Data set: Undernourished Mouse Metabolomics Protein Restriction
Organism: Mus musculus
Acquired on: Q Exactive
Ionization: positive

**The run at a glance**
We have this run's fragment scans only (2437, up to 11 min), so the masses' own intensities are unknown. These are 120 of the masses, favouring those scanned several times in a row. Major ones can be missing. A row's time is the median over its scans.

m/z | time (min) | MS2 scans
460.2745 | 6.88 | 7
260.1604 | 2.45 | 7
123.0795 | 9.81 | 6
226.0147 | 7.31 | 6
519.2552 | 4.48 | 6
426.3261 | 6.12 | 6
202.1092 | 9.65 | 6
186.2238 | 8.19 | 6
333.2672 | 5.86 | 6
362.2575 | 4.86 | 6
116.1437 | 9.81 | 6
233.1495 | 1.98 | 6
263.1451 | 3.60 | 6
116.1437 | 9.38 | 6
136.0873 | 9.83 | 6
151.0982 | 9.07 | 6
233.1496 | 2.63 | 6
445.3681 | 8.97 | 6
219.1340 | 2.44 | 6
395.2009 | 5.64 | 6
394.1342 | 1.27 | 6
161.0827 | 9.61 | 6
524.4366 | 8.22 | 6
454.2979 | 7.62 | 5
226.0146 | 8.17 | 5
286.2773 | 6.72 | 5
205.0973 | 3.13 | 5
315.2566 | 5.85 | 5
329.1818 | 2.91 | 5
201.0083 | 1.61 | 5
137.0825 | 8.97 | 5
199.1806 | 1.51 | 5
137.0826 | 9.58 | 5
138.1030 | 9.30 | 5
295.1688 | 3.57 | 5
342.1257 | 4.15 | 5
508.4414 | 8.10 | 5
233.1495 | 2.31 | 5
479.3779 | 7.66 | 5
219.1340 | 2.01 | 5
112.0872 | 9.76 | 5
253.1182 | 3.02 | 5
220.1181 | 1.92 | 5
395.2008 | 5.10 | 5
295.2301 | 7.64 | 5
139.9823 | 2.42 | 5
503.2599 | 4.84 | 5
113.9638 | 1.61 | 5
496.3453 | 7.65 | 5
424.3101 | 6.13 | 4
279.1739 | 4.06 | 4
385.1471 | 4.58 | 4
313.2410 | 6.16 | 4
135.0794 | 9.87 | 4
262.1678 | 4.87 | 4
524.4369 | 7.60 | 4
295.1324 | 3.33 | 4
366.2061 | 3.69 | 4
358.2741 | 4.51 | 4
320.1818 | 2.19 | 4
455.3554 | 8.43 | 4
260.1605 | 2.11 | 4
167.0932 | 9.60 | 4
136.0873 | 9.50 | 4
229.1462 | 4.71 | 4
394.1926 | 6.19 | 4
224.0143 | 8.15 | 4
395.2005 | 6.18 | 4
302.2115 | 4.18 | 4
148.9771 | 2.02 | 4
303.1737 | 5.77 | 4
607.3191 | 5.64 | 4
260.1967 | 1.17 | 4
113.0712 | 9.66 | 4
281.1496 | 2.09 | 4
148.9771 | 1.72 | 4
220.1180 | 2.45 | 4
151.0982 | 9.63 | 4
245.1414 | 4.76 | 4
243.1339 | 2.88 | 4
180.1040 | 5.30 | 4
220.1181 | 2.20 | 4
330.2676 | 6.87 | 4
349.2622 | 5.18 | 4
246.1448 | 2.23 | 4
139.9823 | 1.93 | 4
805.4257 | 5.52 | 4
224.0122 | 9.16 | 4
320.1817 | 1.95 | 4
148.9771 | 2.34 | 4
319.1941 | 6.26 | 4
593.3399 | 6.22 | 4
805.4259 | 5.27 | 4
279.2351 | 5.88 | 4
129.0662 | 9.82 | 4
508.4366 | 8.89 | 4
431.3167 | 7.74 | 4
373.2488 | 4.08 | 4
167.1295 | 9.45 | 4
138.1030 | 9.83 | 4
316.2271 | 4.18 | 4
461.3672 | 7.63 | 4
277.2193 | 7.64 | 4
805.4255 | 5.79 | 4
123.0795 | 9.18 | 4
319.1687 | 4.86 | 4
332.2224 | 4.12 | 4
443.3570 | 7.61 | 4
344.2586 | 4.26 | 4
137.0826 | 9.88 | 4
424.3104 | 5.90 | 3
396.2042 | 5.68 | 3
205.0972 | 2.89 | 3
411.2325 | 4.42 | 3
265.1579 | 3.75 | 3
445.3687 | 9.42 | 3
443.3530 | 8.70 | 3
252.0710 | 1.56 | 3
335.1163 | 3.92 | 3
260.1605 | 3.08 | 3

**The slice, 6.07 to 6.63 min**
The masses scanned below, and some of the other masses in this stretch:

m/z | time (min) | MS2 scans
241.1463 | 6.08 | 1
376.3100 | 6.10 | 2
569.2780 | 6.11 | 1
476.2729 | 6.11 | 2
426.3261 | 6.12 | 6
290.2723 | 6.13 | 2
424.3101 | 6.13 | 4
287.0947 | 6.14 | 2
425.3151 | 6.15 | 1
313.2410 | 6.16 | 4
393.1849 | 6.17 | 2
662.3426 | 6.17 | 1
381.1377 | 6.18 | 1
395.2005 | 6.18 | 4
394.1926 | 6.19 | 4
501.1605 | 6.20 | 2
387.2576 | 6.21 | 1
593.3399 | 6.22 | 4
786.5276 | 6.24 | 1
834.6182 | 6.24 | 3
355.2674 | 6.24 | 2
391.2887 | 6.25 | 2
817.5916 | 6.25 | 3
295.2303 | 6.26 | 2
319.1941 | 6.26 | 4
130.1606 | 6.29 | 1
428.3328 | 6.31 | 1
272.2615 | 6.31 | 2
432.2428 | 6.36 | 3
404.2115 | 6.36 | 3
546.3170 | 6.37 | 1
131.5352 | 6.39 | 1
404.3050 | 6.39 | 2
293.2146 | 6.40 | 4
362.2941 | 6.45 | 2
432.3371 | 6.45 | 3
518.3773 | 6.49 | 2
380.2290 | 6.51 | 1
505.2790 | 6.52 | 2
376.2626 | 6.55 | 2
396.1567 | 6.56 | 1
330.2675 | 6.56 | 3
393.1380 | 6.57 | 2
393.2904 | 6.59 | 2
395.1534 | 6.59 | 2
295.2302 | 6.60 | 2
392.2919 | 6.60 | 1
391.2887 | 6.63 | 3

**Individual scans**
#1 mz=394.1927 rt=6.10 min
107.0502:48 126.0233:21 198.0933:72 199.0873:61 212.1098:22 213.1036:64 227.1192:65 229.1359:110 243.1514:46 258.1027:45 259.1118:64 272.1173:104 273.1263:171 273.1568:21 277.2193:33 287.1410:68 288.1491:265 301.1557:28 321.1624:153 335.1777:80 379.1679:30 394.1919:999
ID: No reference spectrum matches. No formula scored well.

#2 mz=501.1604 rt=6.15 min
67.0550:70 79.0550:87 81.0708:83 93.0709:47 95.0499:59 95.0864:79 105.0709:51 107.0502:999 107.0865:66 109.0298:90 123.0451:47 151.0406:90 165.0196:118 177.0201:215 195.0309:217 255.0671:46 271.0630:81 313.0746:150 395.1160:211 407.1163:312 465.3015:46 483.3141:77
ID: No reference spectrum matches. No formula scored well. Fragments with one fitting formula: 95.0499 C6H7O+, 79.0550 C6H7+, 67.0550 C5H7+.

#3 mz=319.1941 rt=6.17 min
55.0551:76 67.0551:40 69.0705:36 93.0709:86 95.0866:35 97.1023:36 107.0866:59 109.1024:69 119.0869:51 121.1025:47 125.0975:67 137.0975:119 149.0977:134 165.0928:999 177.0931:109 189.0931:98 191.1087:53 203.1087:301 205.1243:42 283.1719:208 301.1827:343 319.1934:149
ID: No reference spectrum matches. No formula scored well. Mass differences fit H2O to 301.1827, 2 H2O to 283.1719.

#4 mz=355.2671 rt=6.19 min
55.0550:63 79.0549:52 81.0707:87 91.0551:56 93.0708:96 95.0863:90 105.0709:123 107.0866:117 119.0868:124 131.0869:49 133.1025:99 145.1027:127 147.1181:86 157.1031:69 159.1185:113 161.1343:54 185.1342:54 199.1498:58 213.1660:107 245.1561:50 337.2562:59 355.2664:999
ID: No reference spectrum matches. No formula scored well. Mass differences fit H2O to 337.2562. Fragments with one fitting formula: 79.0549 C6H7+, 55.0550 C4H7+.

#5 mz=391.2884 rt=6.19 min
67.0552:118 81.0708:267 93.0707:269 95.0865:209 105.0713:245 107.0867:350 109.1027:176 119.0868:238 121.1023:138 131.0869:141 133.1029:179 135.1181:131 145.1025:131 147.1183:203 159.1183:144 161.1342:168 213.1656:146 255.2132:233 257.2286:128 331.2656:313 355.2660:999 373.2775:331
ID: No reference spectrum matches. No formula scored well. Mass differences fit H2O to 373.2775, 2 H2O to 355.2660, C2H4O2 to 331.2656.

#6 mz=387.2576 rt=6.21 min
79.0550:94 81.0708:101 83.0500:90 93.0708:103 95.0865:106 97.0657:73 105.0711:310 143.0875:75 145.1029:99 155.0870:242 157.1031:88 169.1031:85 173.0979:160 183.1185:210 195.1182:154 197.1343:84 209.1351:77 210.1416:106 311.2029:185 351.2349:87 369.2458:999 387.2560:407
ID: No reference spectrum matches. No formula scored well. Mass differences fit H2O to 369.2458. Fragments with one fitting formula: 79.0550 C6H7+.

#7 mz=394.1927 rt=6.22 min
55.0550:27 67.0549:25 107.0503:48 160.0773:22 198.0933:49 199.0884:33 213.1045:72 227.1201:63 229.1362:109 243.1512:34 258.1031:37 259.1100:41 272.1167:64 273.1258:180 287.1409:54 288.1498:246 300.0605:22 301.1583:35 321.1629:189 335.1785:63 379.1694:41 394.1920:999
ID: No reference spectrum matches. No formula scored well. Fragments with one fitting formula: 67.0549 C5H7+, 55.0550 C4H7+.

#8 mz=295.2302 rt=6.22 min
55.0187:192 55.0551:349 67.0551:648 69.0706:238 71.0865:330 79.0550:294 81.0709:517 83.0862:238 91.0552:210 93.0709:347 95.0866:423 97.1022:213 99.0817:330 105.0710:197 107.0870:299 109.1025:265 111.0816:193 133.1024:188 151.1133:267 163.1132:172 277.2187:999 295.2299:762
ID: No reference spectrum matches. No formula scored well. Mass differences fit H2O to 277.2187. Fragments with one fitting formula: 83.0862 C6H11+, 79.0550 C6H7+, 69.0706 C5H9+.

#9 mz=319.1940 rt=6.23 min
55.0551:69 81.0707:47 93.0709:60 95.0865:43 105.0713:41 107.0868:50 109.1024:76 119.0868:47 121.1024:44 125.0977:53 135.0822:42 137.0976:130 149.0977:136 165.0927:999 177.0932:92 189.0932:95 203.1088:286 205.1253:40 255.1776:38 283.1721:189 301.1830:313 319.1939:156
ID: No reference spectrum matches. No formula scored well. Mass differences fit H2O to 301.1830, 2 H2O to 283.1721.

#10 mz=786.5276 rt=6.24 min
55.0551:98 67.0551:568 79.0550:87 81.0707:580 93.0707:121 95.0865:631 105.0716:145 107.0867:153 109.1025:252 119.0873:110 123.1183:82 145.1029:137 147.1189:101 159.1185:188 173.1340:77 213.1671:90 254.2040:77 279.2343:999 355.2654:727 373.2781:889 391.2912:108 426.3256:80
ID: Best ion formula, uncertain: C42H77NO10P+.

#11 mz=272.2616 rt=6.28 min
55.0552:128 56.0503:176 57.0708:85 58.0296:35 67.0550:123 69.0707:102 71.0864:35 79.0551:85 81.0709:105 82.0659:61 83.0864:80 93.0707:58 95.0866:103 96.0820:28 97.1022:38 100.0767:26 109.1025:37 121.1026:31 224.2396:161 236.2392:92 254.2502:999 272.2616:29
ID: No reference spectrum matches. No formula scored well. Mass differences fit H2O to 254.2502. Fragments with one fitting formula: 67.0550 C5H7+.

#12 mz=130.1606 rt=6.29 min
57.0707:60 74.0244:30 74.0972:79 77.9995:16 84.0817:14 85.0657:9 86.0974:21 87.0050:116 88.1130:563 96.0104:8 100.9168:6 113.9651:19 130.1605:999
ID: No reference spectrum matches. No formula scored well. Mass differences fit C3H6 to 88.1130, C4H8 to 74.0972. Fragments with one fitting formula: 74.0972 C4H12N+.

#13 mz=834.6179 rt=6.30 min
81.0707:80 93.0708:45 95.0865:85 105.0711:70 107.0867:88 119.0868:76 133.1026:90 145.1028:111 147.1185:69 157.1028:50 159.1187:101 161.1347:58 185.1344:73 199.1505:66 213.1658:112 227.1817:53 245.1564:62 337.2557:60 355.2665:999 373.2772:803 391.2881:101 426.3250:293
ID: Best ion formula, uncertain: C41H88NO15+. The call may need more than this one scan.

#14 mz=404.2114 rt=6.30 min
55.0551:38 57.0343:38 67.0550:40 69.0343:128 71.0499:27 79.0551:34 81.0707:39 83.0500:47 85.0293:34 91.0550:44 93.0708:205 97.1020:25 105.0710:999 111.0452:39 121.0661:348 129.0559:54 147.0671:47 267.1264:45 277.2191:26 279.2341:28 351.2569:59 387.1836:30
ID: Best ion formula, uncertain: C19H34NO6S+. A better scan would help confirm this.

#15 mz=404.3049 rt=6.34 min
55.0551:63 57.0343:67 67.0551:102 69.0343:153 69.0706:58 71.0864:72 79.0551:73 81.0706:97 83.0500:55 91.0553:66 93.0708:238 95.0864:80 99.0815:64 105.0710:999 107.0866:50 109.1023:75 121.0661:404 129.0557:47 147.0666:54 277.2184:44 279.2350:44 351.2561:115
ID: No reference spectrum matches. No formula scored well. Fragments with one fitting formula: 81.0706 C6H9+, 69.0706 C5H9+, 69.0343 C4H5O+.

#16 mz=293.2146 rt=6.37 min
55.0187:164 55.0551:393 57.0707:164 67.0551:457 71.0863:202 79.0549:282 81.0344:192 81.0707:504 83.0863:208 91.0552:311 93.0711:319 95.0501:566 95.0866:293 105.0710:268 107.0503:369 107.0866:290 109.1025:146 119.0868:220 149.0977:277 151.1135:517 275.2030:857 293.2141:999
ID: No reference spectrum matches. No formula scored well. Mass differences fit H2O to 275.2030. Fragments with one fitting formula: 79.0549 C6H7+, 71.0863 C5H11+, 57.0707 C4H9+.

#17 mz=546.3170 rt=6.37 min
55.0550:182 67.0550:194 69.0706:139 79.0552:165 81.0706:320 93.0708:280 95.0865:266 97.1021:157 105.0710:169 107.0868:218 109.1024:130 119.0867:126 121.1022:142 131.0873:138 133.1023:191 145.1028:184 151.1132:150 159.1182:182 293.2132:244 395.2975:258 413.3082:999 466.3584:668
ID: Best ion formula, uncertain: C24H44N5O9+. The call may need more than this one scan.

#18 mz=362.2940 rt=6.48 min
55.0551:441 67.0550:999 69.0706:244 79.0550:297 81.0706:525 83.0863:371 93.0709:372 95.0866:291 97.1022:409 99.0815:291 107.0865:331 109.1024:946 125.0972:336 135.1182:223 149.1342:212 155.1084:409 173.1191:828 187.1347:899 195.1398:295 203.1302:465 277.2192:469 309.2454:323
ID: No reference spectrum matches. No formula scored well. Fragments with one fitting formula: 81.0706 C6H9+, 79.0550 C6H7+, 69.0706 C5H9+, 67.0550 C5H7+.

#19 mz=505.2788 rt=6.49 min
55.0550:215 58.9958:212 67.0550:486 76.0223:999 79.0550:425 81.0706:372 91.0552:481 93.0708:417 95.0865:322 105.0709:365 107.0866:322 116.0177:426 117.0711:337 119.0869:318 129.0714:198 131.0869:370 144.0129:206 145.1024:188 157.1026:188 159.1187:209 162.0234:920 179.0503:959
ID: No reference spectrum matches. No formula scored well. Fragments with one fitting formula: 81.0706 C6H9+, 79.0550 C6H7+, 67.0550 C5H7+.

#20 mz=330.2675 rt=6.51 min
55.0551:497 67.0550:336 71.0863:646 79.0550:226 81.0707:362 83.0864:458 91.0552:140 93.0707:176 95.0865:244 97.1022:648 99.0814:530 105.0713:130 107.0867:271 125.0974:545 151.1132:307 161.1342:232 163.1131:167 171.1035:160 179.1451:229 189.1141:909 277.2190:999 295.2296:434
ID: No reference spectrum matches. No formula scored well. Mass differences fit H2O + NH3 to 295.2296. Fragments with one fitting formula: 71.0863 C5H11+.

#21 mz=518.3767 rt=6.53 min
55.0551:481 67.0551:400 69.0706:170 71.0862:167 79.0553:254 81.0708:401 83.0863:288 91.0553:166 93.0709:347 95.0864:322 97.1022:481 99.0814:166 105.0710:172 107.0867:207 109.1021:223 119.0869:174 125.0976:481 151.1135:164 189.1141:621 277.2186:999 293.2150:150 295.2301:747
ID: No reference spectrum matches. No formula scored well. Fragments with one fitting formula: 83.0863 C6H11+, 71.0862 C5H11+, 69.0706 C5H9+.

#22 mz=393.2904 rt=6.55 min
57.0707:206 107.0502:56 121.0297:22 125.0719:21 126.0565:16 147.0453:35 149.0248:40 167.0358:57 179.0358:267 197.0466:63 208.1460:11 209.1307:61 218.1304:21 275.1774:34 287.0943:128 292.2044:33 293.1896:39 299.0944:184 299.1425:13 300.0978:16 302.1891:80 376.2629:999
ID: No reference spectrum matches. Formula candidates: C26H37N2O+, score 0.96. The first would be C26H36N2O as [M+H]+. If C26H37N2O+: assigned ions: 376.2629 C26H34NO+, 57.0707 C4H9+. Mass differences fit NH3 to 376.2629.

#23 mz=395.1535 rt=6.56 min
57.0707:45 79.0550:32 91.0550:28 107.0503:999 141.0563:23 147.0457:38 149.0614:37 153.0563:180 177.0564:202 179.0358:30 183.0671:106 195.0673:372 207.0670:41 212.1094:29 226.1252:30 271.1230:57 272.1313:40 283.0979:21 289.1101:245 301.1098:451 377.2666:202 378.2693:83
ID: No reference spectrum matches. Formula candidates: C19H25FN2O4P+, score 0.08.

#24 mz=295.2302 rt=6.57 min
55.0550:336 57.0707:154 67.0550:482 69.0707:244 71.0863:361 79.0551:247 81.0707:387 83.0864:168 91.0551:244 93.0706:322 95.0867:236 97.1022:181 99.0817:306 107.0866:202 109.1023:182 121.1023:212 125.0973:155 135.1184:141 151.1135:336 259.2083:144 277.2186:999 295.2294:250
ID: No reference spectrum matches. No formula scored well. Mass differences fit H2O to 277.2186, 2 H2O to 259.2083. Fragments with one fitting formula: 93.0706 C7H9+, 81.0707 C6H9+, 71.0863 C5H11+, 69.0707 C5H9+, 67.0550 C5H7+, 55.0550 C4H7+.

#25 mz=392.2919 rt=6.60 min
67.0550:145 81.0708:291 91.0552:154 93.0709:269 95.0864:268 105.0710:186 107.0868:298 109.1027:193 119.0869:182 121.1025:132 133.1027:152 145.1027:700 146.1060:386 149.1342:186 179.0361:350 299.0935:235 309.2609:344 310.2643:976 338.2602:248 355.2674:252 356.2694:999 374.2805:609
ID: Best ion formula, uncertain: C22H38N3O3+. A better scan would help confirm this.

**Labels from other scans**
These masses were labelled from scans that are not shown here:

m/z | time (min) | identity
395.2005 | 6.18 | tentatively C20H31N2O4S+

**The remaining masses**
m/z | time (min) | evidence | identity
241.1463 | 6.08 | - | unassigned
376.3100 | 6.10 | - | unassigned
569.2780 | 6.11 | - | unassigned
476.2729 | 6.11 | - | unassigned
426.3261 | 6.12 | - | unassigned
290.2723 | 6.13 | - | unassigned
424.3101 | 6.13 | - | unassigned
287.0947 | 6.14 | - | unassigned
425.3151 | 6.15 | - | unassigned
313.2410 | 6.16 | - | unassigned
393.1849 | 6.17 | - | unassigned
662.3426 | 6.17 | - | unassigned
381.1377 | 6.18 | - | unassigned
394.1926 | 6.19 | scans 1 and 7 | unassigned
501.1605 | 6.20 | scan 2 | unassigned
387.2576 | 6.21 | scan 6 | unassigned
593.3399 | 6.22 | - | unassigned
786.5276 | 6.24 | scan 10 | tentatively C42H77NO10P+
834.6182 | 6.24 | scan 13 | tentatively C41H88NO15+
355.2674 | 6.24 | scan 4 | unassigned
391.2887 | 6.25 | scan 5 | unassigned
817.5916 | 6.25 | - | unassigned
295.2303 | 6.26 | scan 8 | unassigned
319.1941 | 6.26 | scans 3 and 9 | unassigned
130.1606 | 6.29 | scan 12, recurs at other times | unassigned (perhaps background, or a peak's tail)
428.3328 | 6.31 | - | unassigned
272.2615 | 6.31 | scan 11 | unassigned
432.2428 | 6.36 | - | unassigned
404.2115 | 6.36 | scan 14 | tentatively C19H34NO6S+
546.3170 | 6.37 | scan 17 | tentatively C24H44N5O9+
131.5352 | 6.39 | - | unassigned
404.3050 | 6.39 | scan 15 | unassigned
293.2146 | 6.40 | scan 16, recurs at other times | unassigned (perhaps background, or a peak's tail)
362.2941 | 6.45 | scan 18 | unassigned
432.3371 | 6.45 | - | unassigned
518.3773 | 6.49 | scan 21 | unassigned
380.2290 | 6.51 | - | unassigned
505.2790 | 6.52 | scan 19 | unassigned
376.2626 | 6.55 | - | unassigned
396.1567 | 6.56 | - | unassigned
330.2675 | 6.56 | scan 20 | unassigned
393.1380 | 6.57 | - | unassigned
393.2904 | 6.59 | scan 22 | unassigned
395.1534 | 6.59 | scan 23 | unassigned
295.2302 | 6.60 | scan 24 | unassigned
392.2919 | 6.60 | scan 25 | tentatively C22H38N3O3+
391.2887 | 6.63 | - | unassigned